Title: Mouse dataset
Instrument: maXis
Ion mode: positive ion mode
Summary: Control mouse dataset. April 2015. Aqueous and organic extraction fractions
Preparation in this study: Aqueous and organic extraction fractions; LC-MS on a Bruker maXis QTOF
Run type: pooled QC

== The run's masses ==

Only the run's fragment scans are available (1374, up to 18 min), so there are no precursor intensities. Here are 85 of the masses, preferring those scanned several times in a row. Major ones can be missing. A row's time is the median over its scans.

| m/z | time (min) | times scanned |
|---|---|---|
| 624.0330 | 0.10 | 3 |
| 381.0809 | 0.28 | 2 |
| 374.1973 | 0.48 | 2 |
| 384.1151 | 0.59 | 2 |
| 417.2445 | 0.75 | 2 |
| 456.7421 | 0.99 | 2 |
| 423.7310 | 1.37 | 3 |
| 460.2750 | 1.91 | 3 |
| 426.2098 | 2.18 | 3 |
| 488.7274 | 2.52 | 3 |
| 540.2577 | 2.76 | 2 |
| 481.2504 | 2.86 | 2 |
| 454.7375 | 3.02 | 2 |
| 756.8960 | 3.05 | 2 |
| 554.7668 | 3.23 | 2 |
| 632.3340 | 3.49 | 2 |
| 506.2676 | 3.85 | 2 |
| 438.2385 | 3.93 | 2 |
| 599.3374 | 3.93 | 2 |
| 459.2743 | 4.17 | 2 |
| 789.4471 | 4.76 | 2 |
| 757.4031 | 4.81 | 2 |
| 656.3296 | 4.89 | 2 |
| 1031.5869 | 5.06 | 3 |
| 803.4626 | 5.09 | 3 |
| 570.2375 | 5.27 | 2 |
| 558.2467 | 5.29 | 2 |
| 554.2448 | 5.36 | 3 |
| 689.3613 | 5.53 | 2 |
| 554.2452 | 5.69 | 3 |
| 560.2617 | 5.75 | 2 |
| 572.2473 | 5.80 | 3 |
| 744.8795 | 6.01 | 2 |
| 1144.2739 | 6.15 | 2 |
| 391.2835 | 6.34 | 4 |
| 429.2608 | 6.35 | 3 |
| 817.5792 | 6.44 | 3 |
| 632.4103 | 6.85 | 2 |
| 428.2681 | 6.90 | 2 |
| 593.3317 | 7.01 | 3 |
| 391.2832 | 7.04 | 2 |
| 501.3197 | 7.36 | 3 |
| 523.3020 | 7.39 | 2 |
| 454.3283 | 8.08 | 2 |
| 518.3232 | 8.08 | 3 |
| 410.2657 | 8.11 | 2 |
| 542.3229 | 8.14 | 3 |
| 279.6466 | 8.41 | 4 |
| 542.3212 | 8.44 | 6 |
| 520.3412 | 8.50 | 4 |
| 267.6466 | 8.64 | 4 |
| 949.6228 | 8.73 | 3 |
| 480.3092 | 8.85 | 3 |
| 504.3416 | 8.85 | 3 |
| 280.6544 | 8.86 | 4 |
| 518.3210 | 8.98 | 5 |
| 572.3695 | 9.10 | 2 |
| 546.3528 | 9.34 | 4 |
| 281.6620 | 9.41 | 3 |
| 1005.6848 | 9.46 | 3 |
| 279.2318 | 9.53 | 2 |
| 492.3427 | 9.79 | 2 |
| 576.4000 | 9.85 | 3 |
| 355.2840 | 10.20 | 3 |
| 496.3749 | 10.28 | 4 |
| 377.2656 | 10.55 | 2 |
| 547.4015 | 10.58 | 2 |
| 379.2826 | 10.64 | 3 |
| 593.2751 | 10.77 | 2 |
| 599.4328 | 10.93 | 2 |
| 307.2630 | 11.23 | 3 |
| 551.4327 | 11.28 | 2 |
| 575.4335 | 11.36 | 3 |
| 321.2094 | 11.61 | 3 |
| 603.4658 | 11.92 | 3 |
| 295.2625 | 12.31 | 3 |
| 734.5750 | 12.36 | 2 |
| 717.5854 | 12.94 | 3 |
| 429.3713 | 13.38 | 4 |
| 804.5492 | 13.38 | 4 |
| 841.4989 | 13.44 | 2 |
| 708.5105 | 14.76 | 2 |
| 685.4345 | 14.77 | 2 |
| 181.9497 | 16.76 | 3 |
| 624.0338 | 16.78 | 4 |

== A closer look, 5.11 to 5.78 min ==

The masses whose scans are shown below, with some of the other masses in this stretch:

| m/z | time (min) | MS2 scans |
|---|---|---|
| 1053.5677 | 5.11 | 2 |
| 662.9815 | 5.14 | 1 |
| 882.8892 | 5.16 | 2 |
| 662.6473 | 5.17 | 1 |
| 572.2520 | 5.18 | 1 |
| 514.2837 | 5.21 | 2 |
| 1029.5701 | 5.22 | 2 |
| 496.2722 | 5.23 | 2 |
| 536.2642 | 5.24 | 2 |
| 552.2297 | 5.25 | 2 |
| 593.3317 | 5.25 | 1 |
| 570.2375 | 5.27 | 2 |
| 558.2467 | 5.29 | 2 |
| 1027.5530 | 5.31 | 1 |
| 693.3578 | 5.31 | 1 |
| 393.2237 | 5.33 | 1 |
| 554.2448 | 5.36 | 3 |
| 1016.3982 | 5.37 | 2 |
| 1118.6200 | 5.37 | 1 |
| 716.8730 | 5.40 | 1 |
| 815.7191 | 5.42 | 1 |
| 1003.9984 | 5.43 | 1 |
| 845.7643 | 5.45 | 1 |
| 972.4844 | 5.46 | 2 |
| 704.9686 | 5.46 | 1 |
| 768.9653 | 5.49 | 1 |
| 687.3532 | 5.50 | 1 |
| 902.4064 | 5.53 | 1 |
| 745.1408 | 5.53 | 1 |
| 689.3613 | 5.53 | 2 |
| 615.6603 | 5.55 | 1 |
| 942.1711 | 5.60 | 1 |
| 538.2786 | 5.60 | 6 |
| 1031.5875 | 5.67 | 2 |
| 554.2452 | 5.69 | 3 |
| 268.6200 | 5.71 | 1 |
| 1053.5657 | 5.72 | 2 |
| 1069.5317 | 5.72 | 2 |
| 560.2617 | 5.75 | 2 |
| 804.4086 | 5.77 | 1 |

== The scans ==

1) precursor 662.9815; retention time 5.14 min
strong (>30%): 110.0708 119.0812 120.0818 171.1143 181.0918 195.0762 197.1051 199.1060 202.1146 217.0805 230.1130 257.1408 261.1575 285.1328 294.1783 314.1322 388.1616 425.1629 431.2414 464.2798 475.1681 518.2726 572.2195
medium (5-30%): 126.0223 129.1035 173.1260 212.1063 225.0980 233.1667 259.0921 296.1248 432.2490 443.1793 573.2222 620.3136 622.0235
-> By mass alone: 120.0818 C8H10N+.

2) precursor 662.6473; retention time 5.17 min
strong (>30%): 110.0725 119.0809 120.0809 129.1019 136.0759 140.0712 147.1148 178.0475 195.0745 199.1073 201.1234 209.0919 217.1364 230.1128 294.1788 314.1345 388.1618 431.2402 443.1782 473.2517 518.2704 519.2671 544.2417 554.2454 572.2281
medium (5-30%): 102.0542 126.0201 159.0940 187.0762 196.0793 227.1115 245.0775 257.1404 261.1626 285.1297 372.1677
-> By mass alone: 120.0809 C8H10N+, 119.0809 C4H11N2O2+, 102.0542 C4H8NO2+.

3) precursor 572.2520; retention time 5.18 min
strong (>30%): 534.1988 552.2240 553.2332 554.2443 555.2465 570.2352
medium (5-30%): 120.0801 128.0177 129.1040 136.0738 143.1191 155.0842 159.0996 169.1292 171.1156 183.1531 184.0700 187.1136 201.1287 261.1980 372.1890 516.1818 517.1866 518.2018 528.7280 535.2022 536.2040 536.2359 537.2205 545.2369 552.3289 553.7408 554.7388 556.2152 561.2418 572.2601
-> Precursor loses H2O to 554.2443. By mass alone: 143.1191 C7H15N2O+.

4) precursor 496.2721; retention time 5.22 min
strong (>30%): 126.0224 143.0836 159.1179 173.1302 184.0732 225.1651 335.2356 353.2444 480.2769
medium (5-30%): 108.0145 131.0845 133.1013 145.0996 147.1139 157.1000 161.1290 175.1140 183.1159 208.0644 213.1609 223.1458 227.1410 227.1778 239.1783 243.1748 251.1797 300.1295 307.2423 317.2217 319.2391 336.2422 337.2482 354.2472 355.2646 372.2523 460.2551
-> By mass alone: 159.1179 C12H15+, 133.1013 C10H13+.

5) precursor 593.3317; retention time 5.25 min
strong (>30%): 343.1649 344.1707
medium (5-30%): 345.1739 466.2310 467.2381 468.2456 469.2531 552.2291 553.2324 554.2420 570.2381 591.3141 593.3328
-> Likely formula C33H44N4O6 ([M+H]+, ion C33H45N4O6+). Likely class: Tetrapyrroles and derivatives. This scan alone may not settle the call.
Assigned peaks:
343.1649 C19H23N2O4+
466.2310 C26H32N3O5+ (C7H13NO lost)
468.2456 C26H34N3O5+ (C7H11NO lost)
593.3328 C33H45N4O6+ precursor
Structure candidates for C33H44N4O6 [M+H]+, most likely first:
CCC1=C(C)C(=O)NC1CC1=NC(=Cc2[nH]c(CC3NC(=O)C(CC)C3C)c(C)c2CCC(=O)O)C(CCC(=O)O)=C1C (in silico) 0.10
CCC=C(C)C(Cc1[nH]c(C=C2N=C(CC3NC(=O)C(C)=C3CC)C(C)=C2CCC(=O)O)c(CCC(=O)O)c1C)NC=O 0.03
not listed 0.87

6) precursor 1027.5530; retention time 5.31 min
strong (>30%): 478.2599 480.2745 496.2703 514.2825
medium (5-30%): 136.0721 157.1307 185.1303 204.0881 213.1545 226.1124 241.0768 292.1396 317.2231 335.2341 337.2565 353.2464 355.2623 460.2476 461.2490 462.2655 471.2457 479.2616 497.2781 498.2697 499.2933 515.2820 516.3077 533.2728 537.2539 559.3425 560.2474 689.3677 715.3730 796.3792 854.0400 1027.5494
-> Tentative composition C52H87N2O14S2+.
Assigned peaks:
226.1124 C8H20NO4S+
241.0768 C17H9N2+
355.2623 C24H35O2+
460.2476 C29H34NO4+
796.3792 C40H62NO11S2+
1027.5494 C52H87N2O14S2+ precursor

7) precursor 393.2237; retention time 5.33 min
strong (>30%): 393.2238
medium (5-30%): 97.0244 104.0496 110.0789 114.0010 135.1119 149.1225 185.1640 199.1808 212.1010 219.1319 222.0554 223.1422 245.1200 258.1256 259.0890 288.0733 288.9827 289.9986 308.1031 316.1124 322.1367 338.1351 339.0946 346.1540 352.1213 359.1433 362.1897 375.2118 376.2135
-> Tentative composition C20H34NaO6+.

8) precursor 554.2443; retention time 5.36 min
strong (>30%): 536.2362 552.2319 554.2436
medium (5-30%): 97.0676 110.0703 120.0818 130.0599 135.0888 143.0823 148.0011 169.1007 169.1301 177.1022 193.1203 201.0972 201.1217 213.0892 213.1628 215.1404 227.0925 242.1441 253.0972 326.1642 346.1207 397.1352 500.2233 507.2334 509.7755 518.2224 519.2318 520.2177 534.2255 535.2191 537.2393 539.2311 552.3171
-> Precursor loses H2O to 536.2362, 2 H2O to 518.2224. By mass alone: 120.0818 C8H10N+.

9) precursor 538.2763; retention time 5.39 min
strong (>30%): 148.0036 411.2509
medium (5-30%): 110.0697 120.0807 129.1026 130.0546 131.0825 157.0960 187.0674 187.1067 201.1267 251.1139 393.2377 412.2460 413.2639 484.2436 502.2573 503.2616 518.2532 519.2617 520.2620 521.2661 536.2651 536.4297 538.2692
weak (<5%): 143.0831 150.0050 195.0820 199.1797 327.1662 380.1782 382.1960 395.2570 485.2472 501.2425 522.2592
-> Likely formula C26H45NO7S ([M+Na]+, ion C26H45NNaO7S+). Likely class: Steroids and steroid derivatives.
Assigned peaks:
120.0807 C8H10N+
251.1139 C10H19O7+
413.2639 C24H38NaO4+ (C2H7NO3S lost)
Structure candidates for C26H45NO7S [M+Na]+, most likely first:
taurohyocholic acid, CC(CCC(=O)NCCS(=O)(=O)O)C1CCC2C3C(O)C(O)C4CC(O)CCC4(C)C3CCC12C 0.16
Taurocholic acid, CC(CCC(=O)NCCS(=O)(=O)O)C1CCC2C3C(O)CC4CC(O)CCC4(C)C3CC(O)C12C 0.12
CC(CCC(=O)NCCS(=O)(=O)O)C1CCC2C3CC(O)C4CC(O)CCC4(C)C3CC(O)C12C 0.04
CC(CCC(=O)NCCS(=O)(=O)O)C1CCC2C3C(O)CC4CC(O)CCC4(C)C3C(O)CC12C 0.03
not listed 0.65

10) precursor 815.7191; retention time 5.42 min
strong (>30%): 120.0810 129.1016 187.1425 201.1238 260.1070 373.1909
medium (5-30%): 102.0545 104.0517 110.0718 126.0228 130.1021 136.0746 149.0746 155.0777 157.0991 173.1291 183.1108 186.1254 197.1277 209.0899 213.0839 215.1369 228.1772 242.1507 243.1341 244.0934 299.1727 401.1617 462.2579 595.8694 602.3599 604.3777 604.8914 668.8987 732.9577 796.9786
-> By mass alone: 120.0810 C8H10N+, 102.0545 C4H8NO2+.

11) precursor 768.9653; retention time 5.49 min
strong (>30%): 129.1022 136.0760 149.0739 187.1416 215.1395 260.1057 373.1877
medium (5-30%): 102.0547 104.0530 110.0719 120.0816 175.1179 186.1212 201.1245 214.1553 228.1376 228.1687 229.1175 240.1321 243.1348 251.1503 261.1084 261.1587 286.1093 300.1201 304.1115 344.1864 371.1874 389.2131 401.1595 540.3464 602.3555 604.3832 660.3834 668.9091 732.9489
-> Precursor loses 2 H2O to 732.9489. By mass alone: 120.0816 C8H10N+, 102.0547 C4H8NO2+.

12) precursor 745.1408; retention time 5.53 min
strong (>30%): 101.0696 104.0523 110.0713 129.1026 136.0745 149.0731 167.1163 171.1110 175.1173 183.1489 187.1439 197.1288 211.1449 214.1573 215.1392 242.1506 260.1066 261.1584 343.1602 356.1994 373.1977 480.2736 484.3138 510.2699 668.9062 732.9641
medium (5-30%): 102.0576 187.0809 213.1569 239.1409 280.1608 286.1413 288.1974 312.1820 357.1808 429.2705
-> By mass alone: 101.0696 C4H9N2O+.

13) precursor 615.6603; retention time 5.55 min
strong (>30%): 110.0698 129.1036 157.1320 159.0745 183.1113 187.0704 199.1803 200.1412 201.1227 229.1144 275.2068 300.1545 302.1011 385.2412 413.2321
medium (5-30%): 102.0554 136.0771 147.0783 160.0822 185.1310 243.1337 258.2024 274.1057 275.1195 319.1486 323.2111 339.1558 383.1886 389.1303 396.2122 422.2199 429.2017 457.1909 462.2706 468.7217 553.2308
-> By mass alone: 102.0554 C4H8NO2+.

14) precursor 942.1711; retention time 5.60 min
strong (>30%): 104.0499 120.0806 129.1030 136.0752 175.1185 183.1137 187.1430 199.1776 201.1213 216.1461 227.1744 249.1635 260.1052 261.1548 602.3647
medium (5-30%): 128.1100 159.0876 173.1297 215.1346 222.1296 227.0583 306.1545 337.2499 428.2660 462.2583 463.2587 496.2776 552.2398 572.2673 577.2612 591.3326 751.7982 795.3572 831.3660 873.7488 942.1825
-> By mass alone: 120.0806 C8H10N+, 104.0499 C7H6N+.

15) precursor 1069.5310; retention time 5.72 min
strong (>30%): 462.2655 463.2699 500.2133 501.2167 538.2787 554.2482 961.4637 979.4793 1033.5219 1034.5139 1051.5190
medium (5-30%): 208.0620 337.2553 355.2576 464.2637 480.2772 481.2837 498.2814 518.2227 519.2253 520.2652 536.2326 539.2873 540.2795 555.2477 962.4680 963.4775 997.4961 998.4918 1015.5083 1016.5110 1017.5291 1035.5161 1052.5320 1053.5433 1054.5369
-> Precursor loses H2O to 1051.5190.

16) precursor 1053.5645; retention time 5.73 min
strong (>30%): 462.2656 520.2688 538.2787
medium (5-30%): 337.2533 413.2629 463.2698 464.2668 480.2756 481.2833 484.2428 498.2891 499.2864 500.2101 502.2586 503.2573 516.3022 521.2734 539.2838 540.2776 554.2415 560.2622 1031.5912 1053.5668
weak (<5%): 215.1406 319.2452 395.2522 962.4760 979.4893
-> The ion is C52H90N2NaO14S2+. Much of the strong signal is not assigned to this ion.

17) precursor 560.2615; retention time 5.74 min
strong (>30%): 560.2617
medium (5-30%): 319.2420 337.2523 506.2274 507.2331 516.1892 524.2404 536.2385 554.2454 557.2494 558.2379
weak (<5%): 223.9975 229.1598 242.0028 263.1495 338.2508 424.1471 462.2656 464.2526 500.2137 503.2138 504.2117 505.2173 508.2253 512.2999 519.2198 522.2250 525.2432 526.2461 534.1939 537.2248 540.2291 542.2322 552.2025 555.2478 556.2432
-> Precursor loses 2 H2O to 524.2404.

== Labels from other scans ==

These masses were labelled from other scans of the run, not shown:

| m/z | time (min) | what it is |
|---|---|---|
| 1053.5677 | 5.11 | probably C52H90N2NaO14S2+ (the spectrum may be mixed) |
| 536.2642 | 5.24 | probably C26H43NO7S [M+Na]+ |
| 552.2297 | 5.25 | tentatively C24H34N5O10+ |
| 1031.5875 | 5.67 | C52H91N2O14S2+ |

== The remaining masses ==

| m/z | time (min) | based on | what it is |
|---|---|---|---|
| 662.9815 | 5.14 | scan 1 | unlabelled |
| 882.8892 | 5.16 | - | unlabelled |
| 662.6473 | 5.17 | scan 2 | unlabelled |
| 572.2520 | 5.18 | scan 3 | unlabelled |
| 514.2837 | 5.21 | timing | probably [M+H]+ of the molecule that gives 536.2642 (C26H43NO7S) |
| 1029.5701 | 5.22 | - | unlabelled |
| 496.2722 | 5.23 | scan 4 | unlabelled |
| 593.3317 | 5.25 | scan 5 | probably C33H44N4O6 [M+H]+ |
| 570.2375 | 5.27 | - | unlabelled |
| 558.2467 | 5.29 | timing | probably [M+2Na-H]+ of the molecule that gives 536.2642 (C26H43NO7S) |
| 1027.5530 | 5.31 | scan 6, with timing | probably [2M+H]+ of the molecule that gives 536.2642 (C26H43NO7S) |
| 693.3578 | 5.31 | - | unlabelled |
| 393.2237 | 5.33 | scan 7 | tentatively C20H34NaO6+ |
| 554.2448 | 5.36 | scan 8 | unlabelled |
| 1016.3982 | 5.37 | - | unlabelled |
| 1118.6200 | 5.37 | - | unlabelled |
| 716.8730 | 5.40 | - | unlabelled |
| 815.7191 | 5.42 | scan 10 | unlabelled |
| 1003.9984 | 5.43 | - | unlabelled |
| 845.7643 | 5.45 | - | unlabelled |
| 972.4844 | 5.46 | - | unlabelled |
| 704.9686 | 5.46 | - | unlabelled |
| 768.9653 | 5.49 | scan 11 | unlabelled |
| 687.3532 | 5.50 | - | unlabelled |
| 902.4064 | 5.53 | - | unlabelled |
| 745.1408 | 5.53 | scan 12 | unlabelled |
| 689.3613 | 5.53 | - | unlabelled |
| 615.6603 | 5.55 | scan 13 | unlabelled |
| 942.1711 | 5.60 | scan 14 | unlabelled |
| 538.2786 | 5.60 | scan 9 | probably C26H45NO7S [M+Na]+ |
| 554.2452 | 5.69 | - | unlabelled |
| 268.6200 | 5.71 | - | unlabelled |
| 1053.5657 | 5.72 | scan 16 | probably C52H90N2NaO14S2+ (the spectrum may be mixed) |
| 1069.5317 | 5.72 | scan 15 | unlabelled |
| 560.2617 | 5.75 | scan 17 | unlabelled |
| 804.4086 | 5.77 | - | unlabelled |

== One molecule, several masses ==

- At 5.24 min, 4 masses probably come from one molecule, C26H43NO7S: 536.2642 [M+Na]+, 514.2837 [M+H]+, 558.2467 [M+2Na-H]+ and 1027.5530 [2M+H]+.